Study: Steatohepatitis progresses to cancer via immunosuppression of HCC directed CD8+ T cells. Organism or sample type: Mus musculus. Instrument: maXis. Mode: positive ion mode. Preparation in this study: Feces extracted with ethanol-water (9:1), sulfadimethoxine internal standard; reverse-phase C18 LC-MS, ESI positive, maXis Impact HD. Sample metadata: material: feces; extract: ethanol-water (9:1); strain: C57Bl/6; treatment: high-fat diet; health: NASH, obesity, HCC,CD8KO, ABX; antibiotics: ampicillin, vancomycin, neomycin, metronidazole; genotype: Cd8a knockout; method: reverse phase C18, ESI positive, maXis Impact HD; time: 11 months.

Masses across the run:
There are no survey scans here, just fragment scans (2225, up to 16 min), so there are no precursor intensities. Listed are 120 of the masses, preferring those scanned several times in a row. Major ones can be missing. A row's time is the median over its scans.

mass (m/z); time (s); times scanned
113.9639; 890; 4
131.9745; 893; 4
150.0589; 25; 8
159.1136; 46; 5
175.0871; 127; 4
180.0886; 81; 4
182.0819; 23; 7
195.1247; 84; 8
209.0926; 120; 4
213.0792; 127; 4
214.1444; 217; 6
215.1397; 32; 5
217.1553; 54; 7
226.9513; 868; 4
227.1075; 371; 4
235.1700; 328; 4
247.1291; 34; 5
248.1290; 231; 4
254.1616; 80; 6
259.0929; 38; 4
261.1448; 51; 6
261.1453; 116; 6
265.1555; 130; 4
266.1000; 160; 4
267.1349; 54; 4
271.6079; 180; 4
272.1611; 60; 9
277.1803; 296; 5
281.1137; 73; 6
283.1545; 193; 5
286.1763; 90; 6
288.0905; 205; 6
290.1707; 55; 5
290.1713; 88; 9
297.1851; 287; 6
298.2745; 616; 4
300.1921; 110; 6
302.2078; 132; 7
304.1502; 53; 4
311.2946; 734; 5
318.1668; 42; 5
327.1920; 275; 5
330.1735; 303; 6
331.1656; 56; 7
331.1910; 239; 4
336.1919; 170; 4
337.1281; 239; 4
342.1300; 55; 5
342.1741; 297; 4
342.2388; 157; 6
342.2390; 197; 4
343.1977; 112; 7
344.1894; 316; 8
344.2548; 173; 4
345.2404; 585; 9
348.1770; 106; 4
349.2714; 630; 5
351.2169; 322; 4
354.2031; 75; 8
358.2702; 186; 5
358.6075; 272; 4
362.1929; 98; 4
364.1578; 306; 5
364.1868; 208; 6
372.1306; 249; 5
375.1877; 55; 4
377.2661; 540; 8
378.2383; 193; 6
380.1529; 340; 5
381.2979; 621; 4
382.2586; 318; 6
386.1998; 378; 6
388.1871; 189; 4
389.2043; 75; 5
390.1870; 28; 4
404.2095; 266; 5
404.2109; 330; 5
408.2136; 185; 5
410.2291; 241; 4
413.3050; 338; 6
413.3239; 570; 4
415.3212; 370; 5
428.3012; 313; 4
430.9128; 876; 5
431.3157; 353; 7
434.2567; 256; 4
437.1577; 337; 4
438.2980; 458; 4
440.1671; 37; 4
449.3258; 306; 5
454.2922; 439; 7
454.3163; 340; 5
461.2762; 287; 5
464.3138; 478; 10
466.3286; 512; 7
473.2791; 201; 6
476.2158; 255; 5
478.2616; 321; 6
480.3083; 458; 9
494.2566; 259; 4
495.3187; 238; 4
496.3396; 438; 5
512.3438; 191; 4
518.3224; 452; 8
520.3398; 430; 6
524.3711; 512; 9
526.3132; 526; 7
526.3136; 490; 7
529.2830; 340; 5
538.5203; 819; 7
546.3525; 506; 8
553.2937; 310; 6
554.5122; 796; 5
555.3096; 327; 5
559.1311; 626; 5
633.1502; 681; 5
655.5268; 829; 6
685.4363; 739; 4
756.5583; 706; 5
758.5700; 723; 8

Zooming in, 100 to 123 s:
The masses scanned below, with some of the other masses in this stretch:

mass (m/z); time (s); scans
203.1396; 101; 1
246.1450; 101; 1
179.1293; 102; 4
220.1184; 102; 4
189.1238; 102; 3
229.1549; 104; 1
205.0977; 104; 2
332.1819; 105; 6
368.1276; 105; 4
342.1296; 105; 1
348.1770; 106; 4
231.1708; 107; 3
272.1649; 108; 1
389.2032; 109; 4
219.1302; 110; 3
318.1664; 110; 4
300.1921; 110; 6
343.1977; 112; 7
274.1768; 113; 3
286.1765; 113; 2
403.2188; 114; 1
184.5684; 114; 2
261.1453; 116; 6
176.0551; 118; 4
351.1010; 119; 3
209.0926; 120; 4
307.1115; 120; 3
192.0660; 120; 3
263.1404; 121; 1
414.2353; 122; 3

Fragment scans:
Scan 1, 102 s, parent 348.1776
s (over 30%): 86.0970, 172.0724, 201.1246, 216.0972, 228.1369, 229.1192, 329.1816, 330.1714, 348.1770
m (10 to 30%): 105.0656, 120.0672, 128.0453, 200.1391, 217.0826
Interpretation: C14H26N3O7+; most likely C14H25N3O7 as [M+H]+. No structure assigned. Confidence 0.93.
Annotated peaks: 86.0970 C5H12N+; 105.0656 C3H9N2O2+; 128.0453 C4H6N3O2+; 172.0724 C6H10N3O3+; 200.1391 C9H18N3O2+; 201.1246 C9H17N2O3+; 216.0972 C8H14N3O4+; 217.0826 C8H13N2O5+; 229.1192 C10H17N2O4+; 348.1770 C14H26N3O7+ (precursor)

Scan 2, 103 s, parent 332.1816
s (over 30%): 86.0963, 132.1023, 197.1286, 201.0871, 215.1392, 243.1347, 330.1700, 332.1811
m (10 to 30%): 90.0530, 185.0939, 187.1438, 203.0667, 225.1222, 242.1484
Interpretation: C14H26N3O6+; most likely C14H25N3O6 as [M+H]+. No structure assigned. Confidence 0.95.
Annotated peaks: 86.0963 C5H12N+; 132.1023 C6H14NO2+; 187.1438 C9H19N2O2+; 197.1286 C10H17N2O2+; 201.0871 C8H13N2O4+; 203.0667 C7H11N2O5+; 215.1392 C10H19N2O3+; 225.1222 C11H17N2O3+; 242.1484 C11H20N3O3+; 243.1347 C11H19N2O4+; 332.1811 C14H26N3O6+ (precursor)

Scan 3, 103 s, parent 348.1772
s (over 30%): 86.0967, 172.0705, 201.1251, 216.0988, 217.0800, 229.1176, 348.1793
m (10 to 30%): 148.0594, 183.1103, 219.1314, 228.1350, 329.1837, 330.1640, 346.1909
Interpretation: C14H26N3O7+; most likely C14H25N3O7 as [M+H]+. No structure assigned. Confidence 0.93.
Annotated peaks: 86.0967 C5H12N+; 148.0594 C5H10NO4+; 172.0705 C6H10N3O3+; 201.1251 C9H17N2O3+; 216.0988 C8H14N3O4+; 217.0800 C8H13N2O5+; 228.1350 C10H18N3O3+; 229.1176 C10H17N2O4+; 330.1640 C14H24N3O6+; 348.1793 C14H26N3O7+ (precursor)

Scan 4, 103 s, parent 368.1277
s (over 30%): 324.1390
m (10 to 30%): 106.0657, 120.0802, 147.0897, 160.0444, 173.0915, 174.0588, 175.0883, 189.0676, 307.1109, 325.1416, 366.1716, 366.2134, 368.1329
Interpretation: C16H22N3O5S+; most likely C16H21N3O5S as [M+H]+. No structure assigned. Confidence 0.93. Class: Carboxylic acids and derivatives.
Candidates for C16H21N3O5S [M+H]+, with the chance of each: CC1(C)SC(C(NC(=O)C(N)c2ccccc2)C(=O)O)NC1C(=O)O 51%; other 49%
Annotated peaks: 106.0657 C7H8N+; 120.0802 C8H10N+; 173.0915 C7H13N2O3+; 174.0588 C7H12NO2S+; 307.1109 C15H19N2O3S+; 324.1390 C15H22N3O3S+

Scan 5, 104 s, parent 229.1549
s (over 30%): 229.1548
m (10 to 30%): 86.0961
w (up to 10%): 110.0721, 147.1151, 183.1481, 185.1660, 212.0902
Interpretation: C11H21N2O3+; most likely C11H20N2O3 as [M+H]+. No structure assigned. Confidence 0.96.
Annotated peaks: 86.0961 C5H12N+; 183.1481 C10H19N2O+; 185.1660 C10H21N2O+; 229.1548 C11H21N2O3+ (precursor)

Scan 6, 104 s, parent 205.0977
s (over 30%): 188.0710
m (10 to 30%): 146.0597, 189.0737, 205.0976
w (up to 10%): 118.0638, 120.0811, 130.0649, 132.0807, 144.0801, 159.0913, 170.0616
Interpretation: Neutral formula C11H12N2O2 ([M+H]+); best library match Tryptophan, SMILES NC(Cc1c[nH]c2ccccc12)C(=O)O. The spectrum does not separate it from O=C(O)CNCc1c[nH]c2ccccc12.
Annotated peaks: 118.0638 C8H8N+; 130.0649 C9H8N+; 132.0807 C9H10N+; 144.0801 C10H10N+; 146.0597 C9H8NO+; 159.0913 C10H11N2+; 170.0616 C11H8NO+; 188.0710 C11H10NO2+; 205.0976 C11H13N2O2+ (precursor)

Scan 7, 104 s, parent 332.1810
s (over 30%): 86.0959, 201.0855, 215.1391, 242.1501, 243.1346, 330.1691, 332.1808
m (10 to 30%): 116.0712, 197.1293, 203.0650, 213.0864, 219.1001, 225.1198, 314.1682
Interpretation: C14H26N3O6+; most likely C14H25N3O6 as [M+H]+. No structure assigned. Confidence 0.71.
Candidates for C14H25N3O6 [M+H]+, with the chance of each: Ile-Glu-Ala, CCC(C)C(N)C(=O)NC(CCC(=O)O)C(=O)NC(C)C(=O)O 20%; other 80%
Annotated peaks: 86.0959 C5H12N+; 116.0712 C5H10NO2+; 197.1293 C10H17N2O2+; 201.0855 C8H13N2O4+; 203.0650 C7H11N2O5+; 213.0864 C9H13N2O4+; 215.1391 C10H19N2O3+; 242.1501 C11H20N3O3+; 243.1346 C11H19N2O4+; 314.1682 C14H24N3O5+; 332.1808 C14H26N3O6+ (precursor)

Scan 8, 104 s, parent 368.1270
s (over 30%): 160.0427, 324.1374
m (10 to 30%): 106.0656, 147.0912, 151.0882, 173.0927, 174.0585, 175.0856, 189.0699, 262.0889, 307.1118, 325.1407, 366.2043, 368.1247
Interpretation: C16H22N3O5S+; most likely C16H21N3O5S as [M+H]+. No structure assigned. Confidence 0.95. Class: Carboxylic acids and derivatives.
Candidates for C16H21N3O5S [M+H]+, with the chance of each: CC1(C)SC(C(NC(=O)C(N)c2ccccc2)C(=O)O)NC1C(=O)O 51%; other 49%
Annotated peaks: 106.0656 C7H8N+; 147.0912 C9H11N2+; 160.0427 C6H10NO2S+; 173.0927 C7H13N2O3+; 174.0585 C7H12NO2S+; 175.0856 C10H11N2O+; 262.0889 C14H16NO2S+; 307.1118 C15H19N2O3S+; 324.1374 C15H22N3O3S+; 368.1247 C16H22N3O5S+ (precursor)

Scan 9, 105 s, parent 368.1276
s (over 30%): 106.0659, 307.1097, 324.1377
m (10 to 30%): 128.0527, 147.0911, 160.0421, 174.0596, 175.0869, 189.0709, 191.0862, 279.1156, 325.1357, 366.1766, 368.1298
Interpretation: C16H22N3O5S+; most likely C16H21N3O5S as [M+H]+. No structure assigned. Confidence 0.95.
Candidates for C16H21N3O5S [M+H]+, with the chance of each: CC1(C)SC(C(NC(=O)C(N)c2ccccc2)C(=O)O)NC1C(=O)O 51%; other 49%
Annotated peaks: 106.0659 C7H8N+; 128.0527 C6H10NS+; 147.0911 C9H11N2+; 160.0421 C6H10NO2S+; 174.0596 C7H12NO2S+; 175.0869 C10H11N2O+; 279.1156 C14H19N2O2S+; 307.1097 C15H19N2O3S+; 324.1377 C15H22N3O3S+; 368.1298 C16H22N3O5S+ (precursor)

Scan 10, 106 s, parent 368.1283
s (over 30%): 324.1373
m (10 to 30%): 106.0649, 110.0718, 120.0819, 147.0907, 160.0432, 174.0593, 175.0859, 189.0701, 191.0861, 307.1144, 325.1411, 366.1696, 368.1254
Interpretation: C16H22N3O5S+; most likely C16H21N3O5S as [M+H]+. No structure assigned. Confidence 0.95.
Candidates for C16H21N3O5S [M+H]+, with the chance of each: CC1(C)SC(C(NC(=O)C(N)c2ccccc2)C(=O)O)NC1C(=O)O 51%; other 49%
Annotated peaks: 106.0649 C7H8N+; 110.0718 C5H8N3+; 120.0819 C8H10N+; 147.0907 C9H11N2+; 160.0432 C6H10NO2S+; 174.0593 C7H12NO2S+; 175.0859 C10H11N2O+; 324.1373 C15H22N3O3S+; 368.1254 C16H22N3O5S+ (precursor)

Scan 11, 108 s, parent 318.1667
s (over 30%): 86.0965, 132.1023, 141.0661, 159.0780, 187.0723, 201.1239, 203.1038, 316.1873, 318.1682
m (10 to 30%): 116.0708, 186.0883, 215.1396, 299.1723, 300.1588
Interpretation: C13H24N3O6+; most likely C13H23N3O6 as [M+H]+. No structure assigned. Confidence 0.97.
Annotated peaks: 86.0965 C5H12N+; 116.0708 C5H10NO2+; 132.1023 C6H14NO2+; 141.0661 C6H9N2O2+; 159.0780 C6H11N2O3+; 186.0883 C7H12N3O3+; 187.0723 C7H11N2O4+; 201.1239 C9H17N2O3+; 203.1038 C8H15N2O4+; 215.1396 C10H19N2O3+; 318.1682 C13H24N3O6+ (precursor)

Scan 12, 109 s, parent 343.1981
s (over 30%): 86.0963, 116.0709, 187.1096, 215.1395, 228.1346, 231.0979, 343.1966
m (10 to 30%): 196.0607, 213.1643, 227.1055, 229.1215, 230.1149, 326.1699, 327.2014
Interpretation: Best ion formula, uncertain: C15H27N4O5+. This scan alone may not settle the call. Confidence 0.77.
Candidates for C15H26N4O5 [M+H]+, with the chance of each: Asn-Pro-Ile, CCC(C)C(NC(=O)C1CCCN1C(=O)C(N)CC(N)=O)C(=O)O 14%; Asn-Pro-Leu, CC(C)CC(NC(=O)C1CCCN1C(=O)C(N)CC(N)=O)C(=O)O 4%; other 82%
Annotated peaks: 86.0963 C5H12N+; 116.0709 C5H10NO2+; 196.0607 C9H10NO4+; 215.1395 C10H19N2O3+; 228.1346 C10H18N3O3+; 231.0979 C9H15N2O5+; 326.1699 C15H24N3O5+; 343.1966 C15H27N4O5+ (precursor)

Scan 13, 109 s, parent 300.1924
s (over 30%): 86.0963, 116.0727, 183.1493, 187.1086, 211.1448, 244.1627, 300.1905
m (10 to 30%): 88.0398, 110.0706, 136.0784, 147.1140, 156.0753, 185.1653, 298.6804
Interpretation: Tentatively Ala-Pro-Ile, CCC(C)C(NC(=O)C1CCCN1C(=O)C(C)N)C(=O)O or a related isomer (C14H25N3O4, [M+H]+). This scan alone may not settle the call. Confidence 0.51.
Candidates for C14H25N3O4 [M+H]+, with the chance of each: Ala-Pro-Ile, CCC(C)C(NC(=O)C1CCCN1C(=O)C(C)N)C(=O)O 35%; Ala-Pro-Leu, CC(C)CC(NC(=O)C1CCCN1C(=O)C(C)N)C(=O)O 16%; other 49%
Annotated peaks: 86.0963 C5H12N+; 88.0398 C3H6NO2+; 110.0706 C5H8N3+; 147.1140 C6H15N2O2+; 156.0753 C6H10N3O2+; 183.1493 C10H19N2O+; 185.1653 C10H21N2O+; 187.1086 C8H15N2O3+; 211.1448 C11H19N2O2+; 300.1905 C14H26N3O4+ (precursor)

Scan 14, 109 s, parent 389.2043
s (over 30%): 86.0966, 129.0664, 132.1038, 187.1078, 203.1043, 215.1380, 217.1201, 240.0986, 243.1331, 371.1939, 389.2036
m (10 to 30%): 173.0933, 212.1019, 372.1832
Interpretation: Ion formula C16H29N4O7+; adduct and structure open. This scan alone may not settle the call. Confidence 0.91.
Annotated peaks: 86.0966 C5H12N+; 129.0664 C5H9N2O2+; 173.0933 C7H13N2O3+; 187.1078 C8H15N2O3+; 212.1019 C9H14N3O3+; 215.1380 C10H19N2O3+; 240.0986 C10H14N3O4+; 243.1331 C11H19N2O4+; 371.1939 C16H27N4O6+; 389.2036 C16H29N4O7+ (precursor)

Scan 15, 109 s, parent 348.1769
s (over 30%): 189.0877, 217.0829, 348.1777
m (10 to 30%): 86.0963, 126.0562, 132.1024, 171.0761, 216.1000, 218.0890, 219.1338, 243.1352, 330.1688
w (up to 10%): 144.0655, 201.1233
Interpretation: C14H26N3O7+; most likely C14H25N3O7 as [M+H]+. No structure assigned. Confidence 0.98.
Annotated peaks: 86.0963 C5H12N+; 126.0562 C6H8NO2+; 132.1024 C6H14NO2+; 144.0655 C6H10NO3+; 171.0761 C7H11N2O3+; 189.0877 C7H13N2O4+; 201.1233 C9H17N2O3+; 217.0829 C8H13N2O5+; 219.1338 C9H19N2O4+; 243.1352 C11H19N2O4+; 330.1688 C14H24N3O6+; 348.1777 C14H26N3O7+ (precursor)

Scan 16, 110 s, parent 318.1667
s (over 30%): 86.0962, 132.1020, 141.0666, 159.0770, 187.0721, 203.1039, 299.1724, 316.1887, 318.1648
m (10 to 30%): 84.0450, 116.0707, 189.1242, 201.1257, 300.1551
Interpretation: Best ion formula, uncertain: C13H24N3O6+. Confidence 0.63.
Candidates for C13H23N3O6 [M+H]+, with the chance of each: Gly-Glu-Leu, CC(C)CC(NC(=O)C(CCC(=O)O)NC(=O)CN)C(=O)O 14%; Ala-Asp-Leu, CC(C)CC(NC(=O)C(CC(=O)O)NC(=O)C(C)N)C(=O)O 9%; Ala-Asp-Ile, CCC(C)C(NC(=O)C(CC(=O)O)NC(=O)C(C)N)C(=O)O 8%; Glu-Gly-Ile, CCC(C)C(NC(=O)CNC(=O)C(N)CCC(=O)O)C(=O)O 5%; Gly-Glu-Ile, CCC(C)C(NC(=O)C(CCC(=O)O)NC(=O)CN)C(=O)O 5%; other 59%
Annotated peaks: 84.0450 C4H6NO+; 86.0962 C5H12N+; 116.0707 C5H10NO2+; 132.1020 C6H14NO2+; 141.0666 C6H9N2O2+; 159.0770 C6H11N2O3+; 187.0721 C7H11N2O4+; 189.1242 C8H17N2O3+; 203.1039 C8H15N2O4+; 300.1551 C13H22N3O5+; 318.1648 C13H24N3O6+ (precursor)

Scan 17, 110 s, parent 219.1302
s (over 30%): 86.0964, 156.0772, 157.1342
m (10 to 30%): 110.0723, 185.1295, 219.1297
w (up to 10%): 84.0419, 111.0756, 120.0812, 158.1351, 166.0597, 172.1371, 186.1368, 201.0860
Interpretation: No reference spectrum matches. Formula: undetermined.

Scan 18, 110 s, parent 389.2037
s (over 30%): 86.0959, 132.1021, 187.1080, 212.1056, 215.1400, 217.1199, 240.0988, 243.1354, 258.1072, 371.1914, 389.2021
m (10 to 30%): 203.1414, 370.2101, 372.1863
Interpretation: C16H29N4O7+; most likely C16H28N4O7 as [M+H]+. No structure assigned. This scan alone may not settle the call. Confidence 0.82.
Candidates for C16H28N4O7 [M+H]+, with the chance of each: Glu-Gln-Ile, CCC(C)C(NC(=O)C(CCC(N)=O)NC(=O)C(N)CCC(=O)O)C(=O)O 12%; Glu-Gln-Leu, CC(C)CC(NC(=O)C(CCC(N)=O)NC(=O)C(N)CCC(=O)O)C(=O)O 5%; CCC(C)C(NC(=O)C(C)NC(=O)CNC(=O)C(N)CCC(=O)O)C(=O)O (in silico) 4%; Gln-Glu-Leu, CC(C)CC(NC(=O)C(CCC(=O)O)NC(=O)C(N)CCC(N)=O)C(=O)O 3%; CC(C)CC(NC(=O)C(C)NC(=O)CNC(=O)C(N)CCC(=O)O)C(=O)O (in silico) 3%; other 73%
Annotated peaks: 86.0959 C5H12N+; 132.1021 C6H14NO2+; 187.1080 C8H15N2O3+; 215.1400 C10H19N2O3+; 240.0988 C10H14N3O4+; 243.1354 C11H19N2O4+; 258.1072 C10H16N3O5+; 371.1914 C16H27N4O6+; 389.2021 C16H29N4O7+ (precursor)

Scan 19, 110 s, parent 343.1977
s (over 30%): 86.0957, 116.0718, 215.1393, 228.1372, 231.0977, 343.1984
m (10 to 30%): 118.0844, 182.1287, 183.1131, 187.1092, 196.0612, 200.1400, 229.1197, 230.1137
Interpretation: Best ion formula, uncertain: C15H27N4O5+. This scan alone may not settle the call. Confidence 0.80.
Candidates for C15H26N4O5 [M+H]+, with the chance of each: Asn-Pro-Ile, CCC(C)C(NC(=O)C1CCCN1C(=O)C(N)CC(N)=O)C(=O)O 14%; Asn-Pro-Leu, CC(C)CC(NC(=O)C1CCCN1C(=O)C(N)CC(N)=O)C(=O)O 4%; other 82%
Annotated peaks: 86.0957 C5H12N+; 116.0718 C5H10NO2+; 182.1287 C9H16N3O+; 183.1131 C9H15N2O2+; 187.1092 C8H15N2O3+; 196.0612 C9H10NO4+; 200.1400 C9H18N3O2+; 215.1393 C10H19N2O3+; 229.1197 C10H17N2O4+; 230.1137 C9H16N3O4+; 231.0977 C9H15N2O5+; 343.1984 C15H27N4O5+ (precursor)

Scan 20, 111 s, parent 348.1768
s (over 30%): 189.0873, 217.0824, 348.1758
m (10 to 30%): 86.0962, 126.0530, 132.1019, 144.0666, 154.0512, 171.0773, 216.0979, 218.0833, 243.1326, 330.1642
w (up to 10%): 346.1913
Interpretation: C14H26N3O7+; most likely C14H25N3O7 as [M+H]+. No structure assigned. Confidence 0.99.
Annotated peaks: 86.0962 C5H12N+; 132.1019 C6H14NO2+; 144.0666 C6H10NO3+; 154.0512 C7H8NO3+; 171.0773 C7H11N2O3+; 189.0873 C7H13N2O4+; 216.0979 C8H14N3O4+; 217.0824 C8H13N2O5+; 243.1326 C11H19N2O4+; 330.1642 C14H24N3O6+; 348.1758 C14H26N3O7+ (precursor)

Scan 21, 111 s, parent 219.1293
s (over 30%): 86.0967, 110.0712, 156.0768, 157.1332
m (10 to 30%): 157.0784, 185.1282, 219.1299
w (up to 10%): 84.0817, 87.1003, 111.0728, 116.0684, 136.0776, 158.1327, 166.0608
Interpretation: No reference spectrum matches. Formula: undetermined. Small ions: 86.0967 C5H12N+, 84.0817 C5H10N+.

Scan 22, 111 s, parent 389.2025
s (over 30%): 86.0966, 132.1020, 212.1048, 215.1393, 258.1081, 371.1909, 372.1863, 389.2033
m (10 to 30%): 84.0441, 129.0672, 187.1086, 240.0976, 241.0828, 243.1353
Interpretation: C16H29N4O7+; most likely C16H28N4O7 as [M+H]+. No structure assigned. Confidence 0.98.
Annotated peaks: 84.0441 C4H6NO+; 86.0966 C5H12N+; 129.0672 C5H9N2O2+; 132.1020 C6H14NO2+; 187.1086 C8H15N2O3+; 215.1393 C10H19N2O3+; 240.0976 C10H14N3O4+; 241.0828 C10H13N2O5+; 243.1353 C11H19N2O4+; 258.1081 C10H16N3O5+; 371.1909 C16H27N4O6+; 389.2033 C16H29N4O7+ (precursor)

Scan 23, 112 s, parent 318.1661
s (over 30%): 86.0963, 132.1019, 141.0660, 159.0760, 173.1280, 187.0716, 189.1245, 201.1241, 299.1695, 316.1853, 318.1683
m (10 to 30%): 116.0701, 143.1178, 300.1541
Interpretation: C13H24N3O6+; most likely C13H23N3O6 as [M+H]+. No structure assigned. Confidence 0.97.
Annotated peaks: 86.0963 C5H12N+; 116.0701 C5H10NO2+; 132.1019 C6H14NO2+; 141.0660 C6H9N2O2+; 143.1178 C7H15N2O+; 159.0760 C6H11N2O3+; 173.1280 C8H17N2O2+; 187.0716 C7H11N2O4+; 189.1245 C8H17N2O3+; 201.1241 C9H17N2O3+; 300.1541 C13H22N3O5+; 318.1683 C13H24N3O6+ (precursor)

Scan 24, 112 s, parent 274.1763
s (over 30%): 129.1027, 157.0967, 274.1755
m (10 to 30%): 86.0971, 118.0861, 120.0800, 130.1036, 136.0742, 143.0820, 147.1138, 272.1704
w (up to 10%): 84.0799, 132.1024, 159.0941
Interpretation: C12H24N3O4+; most likely C12H23N3O4 as [M+H]+. No structure assigned. Confidence 0.97.
Annotated peaks: 84.0799 C5H10N+; 86.0971 C5H12N+; 118.0861 C5H12NO2+; 120.0800 C8H10N+; 129.1027 C6H13N2O+; 132.1024 C6H14NO2+; 136.0742 C8H10NO+; 143.0820 C6H11N2O2+; 147.1138 C6H15N2O2+; 157.0967 C7H13N2O2+

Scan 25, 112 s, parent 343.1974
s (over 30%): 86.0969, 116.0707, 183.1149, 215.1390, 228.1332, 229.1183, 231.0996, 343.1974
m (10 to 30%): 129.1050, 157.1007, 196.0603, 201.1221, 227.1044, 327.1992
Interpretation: Best ion formula, uncertain: C15H27N4O5+. This scan alone may not settle the call. Confidence 0.81.
Candidates for C15H26N4O5 [M+H]+, with the chance of each: Asn-Pro-Ile, CCC(C)C(NC(=O)C1CCCN1C(=O)C(N)CC(N)=O)C(=O)O 14%; Asn-Pro-Leu, CC(C)CC(NC(=O)C1CCCN1C(=O)C(N)CC(N)=O)C(=O)O 4%; other 82%
Annotated peaks: 86.0969 C5H12N+; 116.0707 C5H10NO2+; 157.1007 C12H13+; 196.0603 C9H10NO4+; 201.1221 C9H17N2O3+; 215.1390 C10H19N2O3+; 227.1044 C10H15N2O4+; 228.1332 C10H18N3O3+; 229.1183 C10H17N2O4+; 343.1974 C15H27N4O5+ (precursor)

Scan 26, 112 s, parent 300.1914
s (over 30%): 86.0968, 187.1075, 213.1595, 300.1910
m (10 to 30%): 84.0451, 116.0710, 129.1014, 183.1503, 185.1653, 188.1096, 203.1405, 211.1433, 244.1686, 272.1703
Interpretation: C14H26N3O4+; most likely C14H25N3O4 as [M+H]+. No structure assigned. Confidence 0.92.
Candidates for C14H25N3O4 [M+H]+, with the chance of each: Ile-Pro-Ala, CCC(C)C(N)C(=O)N1CCCC1C(=O)NC(C)C(=O)O 14%; Leu-Pro-Ala, CC(C)CC(N)C(=O)N1CCCC1C(=O)NC(C)C(=O)O 10%; other 76%
Annotated peaks: 84.0451 C4H6NO+; 86.0968 C5H12N+; 116.0710 C5H10NO2+; 129.1014 C6H13N2O+; 183.1503 C10H19N2O+; 185.1653 C10H21N2O+; 187.1075 C8H15N2O3+; 203.1405 C9H19N2O3+; 211.1433 C11H19N2O2+; 213.1595 C11H21N2O2+; 300.1910 C14H26N3O4+ (precursor)

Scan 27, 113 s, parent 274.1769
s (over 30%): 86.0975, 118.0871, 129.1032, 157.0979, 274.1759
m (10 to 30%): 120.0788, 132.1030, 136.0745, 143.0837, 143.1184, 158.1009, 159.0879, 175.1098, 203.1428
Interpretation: C12H24N3O4+; most likely C12H23N3O4 as [M+H]+. No structure assigned. Confidence 0.95.
Annotated peaks: 86.0975 C5H12N+; 118.0871 C5H12NO2+; 129.1032 C6H13N2O+; 132.1030 C6H14NO2+; 136.0745 C8H10NO+; 143.0837 C11H11+; 143.1184 C7H15N2O+; 157.0979 C7H13N2O2+; 274.1759 C12H24N3O4+ (precursor)

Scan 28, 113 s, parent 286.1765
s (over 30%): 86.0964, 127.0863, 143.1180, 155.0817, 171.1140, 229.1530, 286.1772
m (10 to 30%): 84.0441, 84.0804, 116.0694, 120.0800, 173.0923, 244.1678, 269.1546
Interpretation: C13H24N3O4+; most likely C13H23N3O4 as [M+H]+. No structure assigned. Confidence 0.97.
Annotated peaks: 84.0441 C4H6NO+; 84.0804 C5H10N+; 86.0964 C5H12N+; 116.0694 C5H10NO2+; 120.0800 C8H10N+; 127.0863 C6H11N2O+; 143.1180 C7H15N2O+; 155.0817 C7H11N2O2+; 171.1140 C8H15N2O2+; 173.0923 C7H13N2O3+; 229.1530 C11H21N2O3+; 244.1678 C11H22N3O3+; 286.1772 C13H24N3O4+ (precursor)

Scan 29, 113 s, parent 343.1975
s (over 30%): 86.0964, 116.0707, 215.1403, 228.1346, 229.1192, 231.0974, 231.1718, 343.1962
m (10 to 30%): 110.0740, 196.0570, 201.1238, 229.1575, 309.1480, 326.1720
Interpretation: Best ion formula, uncertain: C15H27N4O5+. This scan alone may not settle the call. Confidence 0.81.
Candidates for C15H26N4O5 [M+H]+, with the chance of each: Asn-Pro-Ile, CCC(C)C(NC(=O)C1CCCN1C(=O)C(N)CC(N)=O)C(=O)O 14%; Asn-Pro-Leu, CC(C)CC(NC(=O)C1CCCN1C(=O)C(N)CC(N)=O)C(=O)O 4%; other 82%
Annotated peaks: 86.0964 C5H12N+; 116.0707 C5H10NO2+; 201.1238 C9H17N2O3+; 215.1403 C10H19N2O3+; 228.1346 C10H18N3O3+; 229.1192 C10H17N2O4+; 231.0974 C9H15N2O5+; 231.1718 C11H23N2O3+; 326.1720 C15H24N3O5+; 343.1962 C15H27N4O5+ (precursor)

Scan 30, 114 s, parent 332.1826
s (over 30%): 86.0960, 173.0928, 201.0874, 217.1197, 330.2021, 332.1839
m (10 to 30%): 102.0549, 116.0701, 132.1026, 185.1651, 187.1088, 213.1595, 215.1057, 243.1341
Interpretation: C14H26N3O6+; most likely C14H25N3O6 as [M+H]+. No structure assigned. Confidence 0.98.
Candidates for C14H25N3O6 [M+H]+, with the chance of each: Glu-Ala-Leu, CC(C)CC(NC(=O)C(C)NC(=O)C(N)CCC(=O)O)C(=O)O 7%; Glu-Ala-Ile, CCC(C)C(NC(=O)C(C)NC(=O)C(N)CCC(=O)O)C(=O)O 4%; other 89%
Annotated peaks: 86.0960 C5H12N+; 102.0549 C4H8NO2+; 116.0701 C5H10NO2+; 132.1026 C6H14NO2+; 173.0928 C7H13N2O3+; 185.1651 C10H21N2O+; 187.1088 C8H15N2O3+; 201.0874 C8H13N2O4+; 213.1595 C11H21N2O2+; 217.1197 C9H17N2O4+; 243.1341 C11H19N2O4+; 332.1839 C14H26N3O6+ (precursor)

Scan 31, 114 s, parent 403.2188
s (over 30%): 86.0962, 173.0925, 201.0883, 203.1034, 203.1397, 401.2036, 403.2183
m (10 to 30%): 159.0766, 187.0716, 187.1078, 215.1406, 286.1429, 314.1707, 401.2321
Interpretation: Best ion formula, uncertain: C17H31N4O7+. Confidence 0.58.
Candidates for C17H30N4O7 [M+H]+, with the chance of each: CC(O)CN1CCN(CC(=O)O)C=CN(CC(=O)O)CCN(CC(=O)O)CC1 6%; CC(C)CC(NC(=O)C(C)NC(=O)C(N)CCC(=O)O)C(=O)NC(C)C(=O)O (in silico) 4%; other 90%
Annotated peaks: 86.0962 C5H12N+; 159.0766 C6H11N2O3+; 173.0925 C7H13N2O3+; 187.0716 C7H11N2O4+; 187.1078 C8H15N2O3+; 201.0883 C8H13N2O4+; 203.1034 C8H15N2O4+; 203.1397 C9H19N2O3+; 314.1707 C14H24N3O5+; 403.2183 C17H31N4O7+ (precursor)

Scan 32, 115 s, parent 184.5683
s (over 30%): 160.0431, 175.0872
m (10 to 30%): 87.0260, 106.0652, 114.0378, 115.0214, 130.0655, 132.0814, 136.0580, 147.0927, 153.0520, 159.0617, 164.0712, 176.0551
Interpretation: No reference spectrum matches. Formula: undetermined.

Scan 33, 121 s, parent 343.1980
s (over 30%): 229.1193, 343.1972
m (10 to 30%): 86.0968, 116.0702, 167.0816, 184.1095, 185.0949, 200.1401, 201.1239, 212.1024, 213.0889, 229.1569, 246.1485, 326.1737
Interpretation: Best ion formula, uncertain: C15H27N4O5+. Confidence 0.51.
Annotated peaks: 86.0968 C5H12N+; 116.0702 C5H10NO2+; 167.0816 C8H11N2O2+; 185.0949 C13H13O+; 200.1401 C9H18N3O2+; 201.1239 C9H17N2O3+; 212.1024 C9H14N3O3+; 229.1193 C10H17N2O4+; 326.1737 C15H24N3O5+; 343.1972 C15H27N4O5+ (precursor)

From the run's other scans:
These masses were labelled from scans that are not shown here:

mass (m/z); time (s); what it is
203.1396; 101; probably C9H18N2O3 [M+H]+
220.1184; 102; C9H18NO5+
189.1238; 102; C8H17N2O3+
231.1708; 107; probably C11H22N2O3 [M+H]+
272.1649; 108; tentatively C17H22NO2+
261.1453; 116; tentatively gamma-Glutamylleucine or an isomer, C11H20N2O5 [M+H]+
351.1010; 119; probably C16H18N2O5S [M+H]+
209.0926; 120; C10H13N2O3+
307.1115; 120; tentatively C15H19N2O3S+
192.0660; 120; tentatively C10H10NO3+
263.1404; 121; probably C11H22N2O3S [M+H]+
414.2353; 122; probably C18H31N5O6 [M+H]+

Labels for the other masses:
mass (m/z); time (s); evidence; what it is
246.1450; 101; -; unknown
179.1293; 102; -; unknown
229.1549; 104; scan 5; probably C11H20N2O3 [M+H]+
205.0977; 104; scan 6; putatively Tryptophan or an isomer, C11H12N2O2 [M+H]+
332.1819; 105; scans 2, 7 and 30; probably C14H25N3O6 [M+H]+
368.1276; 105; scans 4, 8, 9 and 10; probably C16H21N3O5S [M+H]+
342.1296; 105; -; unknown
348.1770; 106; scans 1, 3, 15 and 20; probably C14H25N3O7 [M+H]+
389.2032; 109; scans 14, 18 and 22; probably C16H28N4O7 [M+H]+
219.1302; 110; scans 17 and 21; unknown
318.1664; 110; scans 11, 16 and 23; probably C13H23N3O6 [M+H]+
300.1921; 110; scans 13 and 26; tentatively Ala-Pro-Ile or an isomer, C14H25N3O4 [M+H]+
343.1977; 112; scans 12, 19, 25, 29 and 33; tentatively C15H27N4O5+
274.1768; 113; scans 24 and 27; probably C12H23N3O4 [M+H]+
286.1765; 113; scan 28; probably C13H23N3O4 [M+H]+
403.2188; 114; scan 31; tentatively C17H31N4O7+
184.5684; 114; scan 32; unknown
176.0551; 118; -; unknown